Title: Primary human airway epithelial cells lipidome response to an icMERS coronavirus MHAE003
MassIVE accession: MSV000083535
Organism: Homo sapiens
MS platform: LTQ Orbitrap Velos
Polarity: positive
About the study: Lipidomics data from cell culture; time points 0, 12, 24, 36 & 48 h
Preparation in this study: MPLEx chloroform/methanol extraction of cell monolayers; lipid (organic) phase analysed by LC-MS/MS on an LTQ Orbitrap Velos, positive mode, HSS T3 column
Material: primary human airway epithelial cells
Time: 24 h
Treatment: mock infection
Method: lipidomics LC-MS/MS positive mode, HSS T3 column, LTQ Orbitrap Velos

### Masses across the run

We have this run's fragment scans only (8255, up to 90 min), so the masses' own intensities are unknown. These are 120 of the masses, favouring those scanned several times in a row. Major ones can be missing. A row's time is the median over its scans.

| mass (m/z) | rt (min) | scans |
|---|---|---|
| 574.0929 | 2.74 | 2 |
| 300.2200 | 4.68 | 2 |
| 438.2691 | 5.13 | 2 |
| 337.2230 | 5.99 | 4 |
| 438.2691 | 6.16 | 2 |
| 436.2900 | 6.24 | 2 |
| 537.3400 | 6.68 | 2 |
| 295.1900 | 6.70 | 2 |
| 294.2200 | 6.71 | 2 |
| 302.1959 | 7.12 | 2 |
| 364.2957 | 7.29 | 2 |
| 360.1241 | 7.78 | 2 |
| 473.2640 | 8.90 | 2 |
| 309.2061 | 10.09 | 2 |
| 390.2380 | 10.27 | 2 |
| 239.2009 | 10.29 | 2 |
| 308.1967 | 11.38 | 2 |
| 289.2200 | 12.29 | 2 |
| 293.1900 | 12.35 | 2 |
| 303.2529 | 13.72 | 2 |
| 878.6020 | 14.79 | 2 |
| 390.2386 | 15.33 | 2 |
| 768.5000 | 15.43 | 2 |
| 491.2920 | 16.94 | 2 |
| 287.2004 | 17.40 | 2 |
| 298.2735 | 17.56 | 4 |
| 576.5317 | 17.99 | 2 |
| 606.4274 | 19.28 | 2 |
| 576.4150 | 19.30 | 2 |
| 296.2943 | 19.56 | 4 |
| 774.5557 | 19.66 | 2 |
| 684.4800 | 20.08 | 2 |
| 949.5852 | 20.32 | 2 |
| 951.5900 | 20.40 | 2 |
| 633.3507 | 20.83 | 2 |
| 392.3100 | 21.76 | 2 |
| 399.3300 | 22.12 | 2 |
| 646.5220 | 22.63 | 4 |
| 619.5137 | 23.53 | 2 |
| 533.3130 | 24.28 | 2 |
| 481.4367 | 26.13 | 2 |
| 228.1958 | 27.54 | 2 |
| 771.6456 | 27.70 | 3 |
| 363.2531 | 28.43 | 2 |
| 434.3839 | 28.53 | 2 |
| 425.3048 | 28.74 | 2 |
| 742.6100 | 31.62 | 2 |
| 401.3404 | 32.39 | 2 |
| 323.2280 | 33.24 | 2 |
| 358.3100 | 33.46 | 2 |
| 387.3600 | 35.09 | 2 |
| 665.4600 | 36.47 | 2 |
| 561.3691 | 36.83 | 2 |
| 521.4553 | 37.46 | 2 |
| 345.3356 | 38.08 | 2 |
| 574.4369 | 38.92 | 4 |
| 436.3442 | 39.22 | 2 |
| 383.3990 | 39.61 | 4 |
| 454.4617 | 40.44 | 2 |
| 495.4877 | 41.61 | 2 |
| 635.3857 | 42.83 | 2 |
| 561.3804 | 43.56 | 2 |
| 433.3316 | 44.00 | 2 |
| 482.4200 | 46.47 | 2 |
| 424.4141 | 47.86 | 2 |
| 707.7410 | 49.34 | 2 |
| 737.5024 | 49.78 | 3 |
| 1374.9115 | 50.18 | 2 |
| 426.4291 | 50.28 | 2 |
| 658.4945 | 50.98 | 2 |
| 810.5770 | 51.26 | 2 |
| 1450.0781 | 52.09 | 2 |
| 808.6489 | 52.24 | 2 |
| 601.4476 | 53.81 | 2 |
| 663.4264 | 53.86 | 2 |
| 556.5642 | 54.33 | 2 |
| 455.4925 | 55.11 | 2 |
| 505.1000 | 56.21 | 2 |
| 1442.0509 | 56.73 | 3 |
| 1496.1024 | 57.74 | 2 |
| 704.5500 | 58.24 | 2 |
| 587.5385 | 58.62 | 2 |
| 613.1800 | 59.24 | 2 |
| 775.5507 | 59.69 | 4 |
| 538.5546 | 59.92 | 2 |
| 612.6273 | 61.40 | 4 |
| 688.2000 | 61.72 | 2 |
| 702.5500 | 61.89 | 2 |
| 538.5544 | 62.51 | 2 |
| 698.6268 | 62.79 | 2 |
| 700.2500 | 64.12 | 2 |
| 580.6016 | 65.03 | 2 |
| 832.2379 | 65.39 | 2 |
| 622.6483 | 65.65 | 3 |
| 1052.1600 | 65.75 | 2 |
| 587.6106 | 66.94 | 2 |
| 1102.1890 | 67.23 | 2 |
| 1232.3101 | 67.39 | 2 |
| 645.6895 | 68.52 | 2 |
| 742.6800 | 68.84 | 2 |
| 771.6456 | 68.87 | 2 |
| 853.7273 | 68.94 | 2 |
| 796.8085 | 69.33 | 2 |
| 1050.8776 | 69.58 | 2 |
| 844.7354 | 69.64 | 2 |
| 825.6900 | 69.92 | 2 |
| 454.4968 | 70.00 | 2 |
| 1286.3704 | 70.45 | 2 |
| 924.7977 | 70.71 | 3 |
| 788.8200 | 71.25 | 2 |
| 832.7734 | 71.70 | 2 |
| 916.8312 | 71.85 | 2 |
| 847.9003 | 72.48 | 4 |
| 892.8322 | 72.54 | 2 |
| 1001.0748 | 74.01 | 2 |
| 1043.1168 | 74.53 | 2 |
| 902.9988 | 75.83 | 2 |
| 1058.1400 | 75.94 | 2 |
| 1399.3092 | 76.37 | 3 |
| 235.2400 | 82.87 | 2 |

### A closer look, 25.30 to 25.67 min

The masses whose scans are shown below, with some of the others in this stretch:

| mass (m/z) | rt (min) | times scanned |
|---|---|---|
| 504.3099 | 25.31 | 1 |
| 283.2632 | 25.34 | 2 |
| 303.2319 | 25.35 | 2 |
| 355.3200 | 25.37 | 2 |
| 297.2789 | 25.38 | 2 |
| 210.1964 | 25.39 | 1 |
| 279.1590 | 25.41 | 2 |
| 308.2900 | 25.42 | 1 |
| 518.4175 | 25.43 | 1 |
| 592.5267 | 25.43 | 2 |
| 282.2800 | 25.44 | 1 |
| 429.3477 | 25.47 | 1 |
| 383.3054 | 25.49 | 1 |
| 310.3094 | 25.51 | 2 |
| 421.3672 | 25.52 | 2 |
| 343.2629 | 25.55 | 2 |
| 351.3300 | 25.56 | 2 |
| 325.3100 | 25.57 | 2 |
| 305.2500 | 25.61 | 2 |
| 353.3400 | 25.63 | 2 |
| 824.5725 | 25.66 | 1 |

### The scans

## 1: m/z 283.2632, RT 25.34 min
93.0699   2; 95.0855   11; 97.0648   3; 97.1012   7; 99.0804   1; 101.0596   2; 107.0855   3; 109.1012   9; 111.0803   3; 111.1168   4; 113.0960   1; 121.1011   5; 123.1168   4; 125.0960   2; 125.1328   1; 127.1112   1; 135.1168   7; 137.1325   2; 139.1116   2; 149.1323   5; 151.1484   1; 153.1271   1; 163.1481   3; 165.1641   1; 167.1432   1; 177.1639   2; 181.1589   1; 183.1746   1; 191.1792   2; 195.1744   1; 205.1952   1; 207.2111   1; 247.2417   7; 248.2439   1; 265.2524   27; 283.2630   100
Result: Likely formula C18H34O2 ([M+H]+, ion C18H35O2+). Estimated probability 0.92.
Peak assignments: 283.2630: C18H35O2+ precursor; 265.2524: C18H33O+ (H2O lost); 247.2417: C18H31+ (2 H2O lost); 165.1641: C12H21+; 151.1484: C11H19+; 149.1323: C11H17+; 139.1116: C9H15O+; 137.1325: C10H17+; 135.1168: C10H15+; 125.1328: C9H17+; 125.0960: C8H13O+; 123.1168: C9H15+; 121.1011: C9H13+; 111.1168: C8H15+; 111.0803: C7H11O+; 109.1012: C8H13+; 107.0855: C8H11+; 101.0596: C5H9O2+; 99.0804: C6H11O+; 97.1012: C7H13+; 97.0648: C6H9O+; 95.0855: C7H11+; 93.0699: C7H9+

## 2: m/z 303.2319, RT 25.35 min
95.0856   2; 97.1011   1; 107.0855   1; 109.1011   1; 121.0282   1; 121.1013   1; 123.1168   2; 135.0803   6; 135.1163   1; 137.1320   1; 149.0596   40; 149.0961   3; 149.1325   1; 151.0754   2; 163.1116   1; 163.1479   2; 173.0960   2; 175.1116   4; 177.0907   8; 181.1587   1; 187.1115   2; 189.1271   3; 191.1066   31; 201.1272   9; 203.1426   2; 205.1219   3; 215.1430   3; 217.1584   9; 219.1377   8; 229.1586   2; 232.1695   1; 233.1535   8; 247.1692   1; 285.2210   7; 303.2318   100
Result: The ion is C20H31O2+. Estimated probability 0.99.
Peak assignments: 303.2318: C20H31O2+ precursor; 285.2210: C20H29O+ (H2O lost); 233.1535: C15H21O2+ (C5H10 lost); 229.1586: C16H21O+ (C4H10O lost); 219.1377: C14H19O2+ (C6H12 lost); 217.1584: C15H21O+ (C5H10O lost); 215.1430: C15H19O+ (C5H12O lost); 205.1219: C13H17O2+ (C7H14 lost); 203.1426: C14H19O+; 201.1272: C14H17O+; 191.1066: C12H15O2+; 189.1271: C13H17O+; 187.1115: C13H15O+; 177.0907: C11H13O2+; 175.1116: C12H15O+; 173.0960: C12H13O+; 151.0754: C9H11O2+; 149.0961: C10H13O+; 149.0596: C9H9O2+; 135.0803: C9H11O+; 123.1168: C9H15+; 95.0856: C7H11+

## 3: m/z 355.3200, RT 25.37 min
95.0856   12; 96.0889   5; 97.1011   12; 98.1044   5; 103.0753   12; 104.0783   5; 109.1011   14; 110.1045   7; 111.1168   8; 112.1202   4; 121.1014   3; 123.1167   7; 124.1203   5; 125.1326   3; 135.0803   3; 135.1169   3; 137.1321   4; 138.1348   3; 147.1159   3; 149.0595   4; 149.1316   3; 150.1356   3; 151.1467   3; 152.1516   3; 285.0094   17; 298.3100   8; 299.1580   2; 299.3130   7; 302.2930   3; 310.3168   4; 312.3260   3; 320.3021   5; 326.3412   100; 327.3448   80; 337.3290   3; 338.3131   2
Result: Small ions: 123.1167 C9H15+, 111.1168 C8H15+, 109.1011 C8H13+, 97.1011 C7H13+, 95.0856 C7H11+.

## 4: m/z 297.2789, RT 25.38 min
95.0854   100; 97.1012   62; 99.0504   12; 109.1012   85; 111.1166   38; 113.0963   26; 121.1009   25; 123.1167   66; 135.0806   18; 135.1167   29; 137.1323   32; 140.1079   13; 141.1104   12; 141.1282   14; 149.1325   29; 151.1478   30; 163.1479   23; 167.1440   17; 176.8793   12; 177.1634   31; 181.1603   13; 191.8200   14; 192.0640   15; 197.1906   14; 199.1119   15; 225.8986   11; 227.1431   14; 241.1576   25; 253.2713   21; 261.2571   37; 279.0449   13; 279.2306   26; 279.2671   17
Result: Likely formula C19H36O2 ([M+H]+, ion C19H37O2+). Estimated probability 0.86.
Peak assignments: 279.2671: C19H35O+ (H2O lost); 261.2571: C19H33+ (2 H2O lost); 197.1906: C13H25O+; 167.1440: C11H19O+; 163.1479: C12H19+; 151.1478: C11H19+; 149.1325: C11H17+; 141.1282: C9H17O+; 137.1323: C10H17+; 135.1167: C10H15+; 123.1167: C9H15+; 121.1009: C9H13+; 113.0963: C7H13O+; 111.1166: C8H15+; 109.1012: C8H13+; 97.1012: C7H13+; 95.0854: C7H11+

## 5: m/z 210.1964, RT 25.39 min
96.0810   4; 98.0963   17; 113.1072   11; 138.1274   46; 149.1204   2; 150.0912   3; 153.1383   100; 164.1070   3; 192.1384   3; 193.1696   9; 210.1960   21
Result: Likely formula C12H23N3 ([M+H]+, ion C12H24N3+). Estimated probability 0.85.
Peak assignments: 210.1960: C12H24N3+ precursor; 193.1696: C12H21N2+ (NH3 lost); 153.1383: C9H17N2+ (C3H7N lost); 138.1274: C9H16N+ (C3H8N2 lost); 113.1072: C6H13N2+ (C6H11N lost); 98.0963: C6H12N+

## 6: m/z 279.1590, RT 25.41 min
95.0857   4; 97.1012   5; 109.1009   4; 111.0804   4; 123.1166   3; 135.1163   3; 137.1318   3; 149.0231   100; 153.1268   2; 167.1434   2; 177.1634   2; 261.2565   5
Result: Likely formula C16H22O4 ([M+H]+, ion C16H23O4+). Estimated probability 0.96. Likely class: Benzene and substituted derivatives.
Peak assignments: 149.0231: C8H5O3+; 111.0804: C7H11O+; 109.1009: C8H13+; 97.1012: C7H13+; 95.0857: C7H11+

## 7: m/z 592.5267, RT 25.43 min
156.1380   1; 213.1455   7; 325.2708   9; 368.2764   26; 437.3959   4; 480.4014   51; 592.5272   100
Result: Reads as inorganic or metal-containing ion. A better scan would help confirm this. Estimated probability 0.78.

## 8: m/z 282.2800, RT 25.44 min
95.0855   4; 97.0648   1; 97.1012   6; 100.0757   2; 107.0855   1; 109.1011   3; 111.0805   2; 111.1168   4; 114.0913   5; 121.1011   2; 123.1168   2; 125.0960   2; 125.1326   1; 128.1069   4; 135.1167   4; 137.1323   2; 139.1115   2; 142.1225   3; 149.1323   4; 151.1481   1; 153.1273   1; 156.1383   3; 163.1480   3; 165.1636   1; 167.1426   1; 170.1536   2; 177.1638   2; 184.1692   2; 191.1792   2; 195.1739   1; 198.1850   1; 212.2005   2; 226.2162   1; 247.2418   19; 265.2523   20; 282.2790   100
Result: A weak lead: FA 18:1 amide, C18H35NO, [M+H]+. Estimated probability 0.61.
Peak assignments: 282.2790: C18H36NO+ precursor; 265.2523: C18H33O+ (NH3 lost); 247.2418: C18H31+ (H2O + NH3 lost); 226.2162: C14H28NO+ (C4H8 lost); 212.2005: C13H26NO+ (C5H10 lost); 198.1850: C12H24NO+ (C6H12 lost); 195.1739: C13H23O+ (C5H13N lost); 184.1692: C11H22NO+ (C7H14 lost); 170.1536: C10H20NO+; 167.1426: C11H19O+; 165.1636: C12H21+; 156.1383: C9H18NO+; 153.1273: C10H17O+; 151.1481: C11H19+; 149.1323: C11H17+; 142.1225: C8H16NO+; 139.1115: C9H15O+; 137.1323: C10H17+; 135.1167: C10H15+; 128.1069: C7H14NO+; 125.1326: C9H17+; 125.0960: C8H13O+; 123.1168: C9H15+; 121.1011: C9H13+; 114.0913: C6H12NO+; 111.1168: C8H15+; 111.0805: C7H11O+; 109.1011: C8H13+; 107.0855: C8H11+; 100.0757: C5H10NO+; 97.1012: C7H13+; 97.0648: C6H9O+; 95.0855: C7H11+

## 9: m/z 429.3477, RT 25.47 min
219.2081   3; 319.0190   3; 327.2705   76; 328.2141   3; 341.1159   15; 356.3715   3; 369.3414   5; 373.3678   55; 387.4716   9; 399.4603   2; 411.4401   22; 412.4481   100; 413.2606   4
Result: Best ion formula, uncertain: C27H45N2O2+. A better scan would help confirm this.

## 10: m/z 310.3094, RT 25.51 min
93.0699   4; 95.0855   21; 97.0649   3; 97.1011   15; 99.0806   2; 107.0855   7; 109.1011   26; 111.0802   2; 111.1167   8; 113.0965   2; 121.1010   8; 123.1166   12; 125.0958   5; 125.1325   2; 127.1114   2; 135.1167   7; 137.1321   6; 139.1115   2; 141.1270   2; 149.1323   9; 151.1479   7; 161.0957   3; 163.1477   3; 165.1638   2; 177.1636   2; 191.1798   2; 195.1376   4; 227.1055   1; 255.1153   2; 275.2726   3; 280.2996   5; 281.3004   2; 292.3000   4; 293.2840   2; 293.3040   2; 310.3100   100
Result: Best ion formula, uncertain: C20H40NO+. Estimated probability 0.55.
Peak assignments: 310.3100: C20H40NO+ precursor; 293.2840: C20H37O+ (NH3 lost); 292.3000: C20H38N+ (H2O lost); 280.2996: C19H38N+ (CH2O lost); 275.2726: C20H35+ (H2O + NH3 lost); 165.1638: C12H21+; 163.1477: C12H19+; 151.1479: C11H19+; 149.1323: C11H17+; 141.1270: C9H17O+; 139.1115: C9H15O+; 137.1321: C10H17+; 135.1167: C10H15+; 127.1114: C8H15O+; 125.1325: C9H17+; 125.0958: C8H13O+; 123.1166: C9H15+; 121.1010: C9H13+; 113.0965: C7H13O+; 111.1167: C8H15+; 111.0802: C7H11O+; 109.1011: C8H13+; 107.0855: C8H11+; 99.0806: C6H11O+; 97.1011: C7H13+; 97.0649: C6H9O+; 95.0855: C7H11+; 93.0699: C7H9+

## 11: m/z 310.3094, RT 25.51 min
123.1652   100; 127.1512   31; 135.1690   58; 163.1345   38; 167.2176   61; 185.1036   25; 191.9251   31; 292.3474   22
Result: Best ion formula, uncertain: C20H40NO+. Some main peaks are unassigned, so the spectrum may be mixed.

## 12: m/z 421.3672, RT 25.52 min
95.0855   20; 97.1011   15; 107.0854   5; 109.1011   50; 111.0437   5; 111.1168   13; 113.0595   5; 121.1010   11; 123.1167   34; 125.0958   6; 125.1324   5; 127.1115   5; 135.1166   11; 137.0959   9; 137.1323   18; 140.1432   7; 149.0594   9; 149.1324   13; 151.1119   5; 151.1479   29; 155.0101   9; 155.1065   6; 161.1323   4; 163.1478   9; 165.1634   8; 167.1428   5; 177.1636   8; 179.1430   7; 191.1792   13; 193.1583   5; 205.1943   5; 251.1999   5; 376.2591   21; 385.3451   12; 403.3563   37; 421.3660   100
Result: The ion is C27H49O3+. Estimated probability 0.95.
Peak assignments: 421.3660: C27H49O3+ precursor; 403.3563: C27H47O2+ (H2O lost); 385.3451: C27H45O+ (2 H2O lost); 251.1999: C16H27O2+; 205.1943: C15H25+; 193.1583: C13H21O+; 191.1792: C14H23+; 179.1430: C12H19O+; 177.1636: C13H21+; 167.1428: C11H19O+; 165.1634: C12H21+; 163.1478: C12H19+; 161.1323: C12H17+; 155.1065: C9H15O2+; 151.1479: C11H19+; 151.1119: C10H15O+; 149.1324: C11H17+; 149.0594: C9H9O2+; 137.1323: C10H17+; 137.0959: C9H13O+; 135.1166: C10H15+; 127.1115: C8H15O+; 125.1324: C9H17+; 125.0958: C8H13O+; 123.1167: C9H15+; 121.1010: C9H13+; 113.0595: C6H9O2+; 111.1168: C8H15+; 111.0437: C6H7O2+; 109.1011: C8H13+; 107.0854: C8H11+; 97.1011: C7H13+; 95.0855: C7H11+

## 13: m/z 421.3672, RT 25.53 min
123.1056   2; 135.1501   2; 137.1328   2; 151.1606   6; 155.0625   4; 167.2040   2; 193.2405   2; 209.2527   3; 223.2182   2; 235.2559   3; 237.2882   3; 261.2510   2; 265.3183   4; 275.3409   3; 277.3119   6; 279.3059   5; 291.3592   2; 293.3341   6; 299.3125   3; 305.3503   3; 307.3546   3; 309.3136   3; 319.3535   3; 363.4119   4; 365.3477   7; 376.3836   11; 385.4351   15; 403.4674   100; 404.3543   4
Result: Best ion formula, uncertain: C27H49O3+. Some main peaks are unassigned, so the spectrum may be mixed.

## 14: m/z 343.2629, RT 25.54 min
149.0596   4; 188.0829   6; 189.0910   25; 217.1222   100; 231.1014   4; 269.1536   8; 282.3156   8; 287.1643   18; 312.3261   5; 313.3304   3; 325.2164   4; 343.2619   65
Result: Tentative formulas, best first: C23H35O2+, score 0.39.

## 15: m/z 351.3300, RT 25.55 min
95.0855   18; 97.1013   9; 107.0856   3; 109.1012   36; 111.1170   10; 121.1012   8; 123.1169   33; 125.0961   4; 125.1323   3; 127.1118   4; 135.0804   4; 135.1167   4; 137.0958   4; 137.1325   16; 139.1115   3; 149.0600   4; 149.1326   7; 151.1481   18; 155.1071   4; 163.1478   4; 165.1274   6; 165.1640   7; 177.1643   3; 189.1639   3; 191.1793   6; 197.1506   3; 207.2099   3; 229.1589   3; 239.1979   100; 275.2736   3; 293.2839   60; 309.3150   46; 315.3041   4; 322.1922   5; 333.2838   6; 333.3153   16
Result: Small ions: 151.1481 C11H19+, 149.1326 C11H17+, 137.1325 C10H17+, 123.1169 C9H15+, 121.1012 C9H13+, 111.1170 C8H15+, 109.1012 C8H13+, 97.1013 C7H13+, 95.0855 C7H11+.

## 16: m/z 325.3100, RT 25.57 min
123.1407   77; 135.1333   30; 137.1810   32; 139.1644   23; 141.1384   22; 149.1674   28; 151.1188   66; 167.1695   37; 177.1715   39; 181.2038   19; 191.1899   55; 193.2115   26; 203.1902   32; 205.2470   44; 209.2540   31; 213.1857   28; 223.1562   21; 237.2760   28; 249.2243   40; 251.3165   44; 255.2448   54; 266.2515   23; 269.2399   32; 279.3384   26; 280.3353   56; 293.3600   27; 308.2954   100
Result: The ion is C21H41O2+. A better scan would help confirm this. Some main peaks are unassigned, so the spectrum may be mixed.

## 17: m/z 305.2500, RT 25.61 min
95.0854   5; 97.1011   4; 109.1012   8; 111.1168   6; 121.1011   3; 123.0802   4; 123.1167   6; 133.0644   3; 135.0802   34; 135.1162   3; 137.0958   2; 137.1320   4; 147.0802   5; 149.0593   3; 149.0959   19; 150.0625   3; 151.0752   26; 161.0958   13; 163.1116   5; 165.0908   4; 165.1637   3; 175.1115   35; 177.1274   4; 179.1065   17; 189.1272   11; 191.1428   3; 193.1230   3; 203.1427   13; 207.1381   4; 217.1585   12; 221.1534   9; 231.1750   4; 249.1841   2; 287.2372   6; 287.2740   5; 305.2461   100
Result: Small ions: 97.1011 C7H13+, 95.0854 C7H11+.

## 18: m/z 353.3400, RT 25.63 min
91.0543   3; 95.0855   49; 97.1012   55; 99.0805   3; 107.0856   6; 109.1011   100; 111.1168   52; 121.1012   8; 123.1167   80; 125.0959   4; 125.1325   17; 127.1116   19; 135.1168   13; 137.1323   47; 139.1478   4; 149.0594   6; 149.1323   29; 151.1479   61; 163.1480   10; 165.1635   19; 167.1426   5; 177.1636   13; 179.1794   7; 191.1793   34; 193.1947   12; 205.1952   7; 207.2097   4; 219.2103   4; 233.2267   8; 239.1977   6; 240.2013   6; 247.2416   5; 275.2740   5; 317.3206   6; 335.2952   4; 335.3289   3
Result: Likely formula C23H44O2 ([M+H]+, ion C23H45O2+). Estimated probability 0.93.
Peak assignments: 317.3206: C23H41+ (2 H2O lost); 275.2740: C20H35+; 193.1947: C14H25+; 191.1793: C14H23+; 179.1794: C13H23+; 177.1636: C13H21+; 167.1426: C11H19O+; 165.1635: C12H21+; 163.1480: C12H19+; 151.1479: C11H19+; 149.1323: C11H17+; 139.1478: C10H19+; 137.1323: C10H17+; 135.1168: C10H15+; 127.1116: C8H15O+; 125.1325: C9H17+; 125.0959: C8H13O+; 123.1167: C9H15+; 121.1012: C9H13+; 111.1168: C8H15+; 109.1011: C8H13+; 107.0856: C8H11+; 97.1012: C7H13+; 95.0855: C7H11+

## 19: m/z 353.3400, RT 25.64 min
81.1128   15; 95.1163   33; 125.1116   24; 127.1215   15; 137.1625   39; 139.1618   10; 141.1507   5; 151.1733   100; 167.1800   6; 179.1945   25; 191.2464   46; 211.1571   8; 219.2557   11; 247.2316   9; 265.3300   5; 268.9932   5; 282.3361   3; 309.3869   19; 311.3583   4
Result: The ion is C23H45O2+. A better scan would help confirm this. Some main peaks are unassigned, so the spectrum may be mixed.

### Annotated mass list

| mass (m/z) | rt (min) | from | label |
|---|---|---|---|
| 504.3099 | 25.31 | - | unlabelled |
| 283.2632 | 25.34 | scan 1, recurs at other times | probably C18H34O2 [M+H]+ (perhaps background, or a peak's tail) |
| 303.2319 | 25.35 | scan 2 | C20H31O2+ |
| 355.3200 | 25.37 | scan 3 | unlabelled |
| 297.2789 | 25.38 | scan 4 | probably C19H36O2 [M+H]+ |
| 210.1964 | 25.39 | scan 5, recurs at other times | probably C12H23N3 [M+H]+ (perhaps background, or a peak's tail) |
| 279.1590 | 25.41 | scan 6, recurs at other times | probably C16H22O4 [M+H]+ (perhaps background, or a peak's tail) |
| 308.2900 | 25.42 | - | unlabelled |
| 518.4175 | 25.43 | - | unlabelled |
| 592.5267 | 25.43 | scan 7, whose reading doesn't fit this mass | unlabelled |
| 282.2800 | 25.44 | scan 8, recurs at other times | tentatively FA 18:1 amide, C18H35NO [M+H]+, usually a lab contaminant (perhaps background, or a peak's tail) |
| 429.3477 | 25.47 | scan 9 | tentatively C27H45N2O2+ |
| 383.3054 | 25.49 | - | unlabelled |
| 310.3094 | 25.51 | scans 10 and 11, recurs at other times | tentatively C20H40NO+ (perhaps background, or a peak's tail) |
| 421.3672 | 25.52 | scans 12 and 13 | C27H49O3+ |
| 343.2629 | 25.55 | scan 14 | unlabelled |
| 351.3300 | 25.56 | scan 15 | unlabelled |
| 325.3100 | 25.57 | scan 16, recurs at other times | probably C21H41O2+ (the spectrum may be mixed) (perhaps background, or a peak's tail) |
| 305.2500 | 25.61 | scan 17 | unlabelled |
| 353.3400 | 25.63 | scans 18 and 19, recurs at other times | probably C23H44O2 [M+H]+ (perhaps background, or a peak's tail) |
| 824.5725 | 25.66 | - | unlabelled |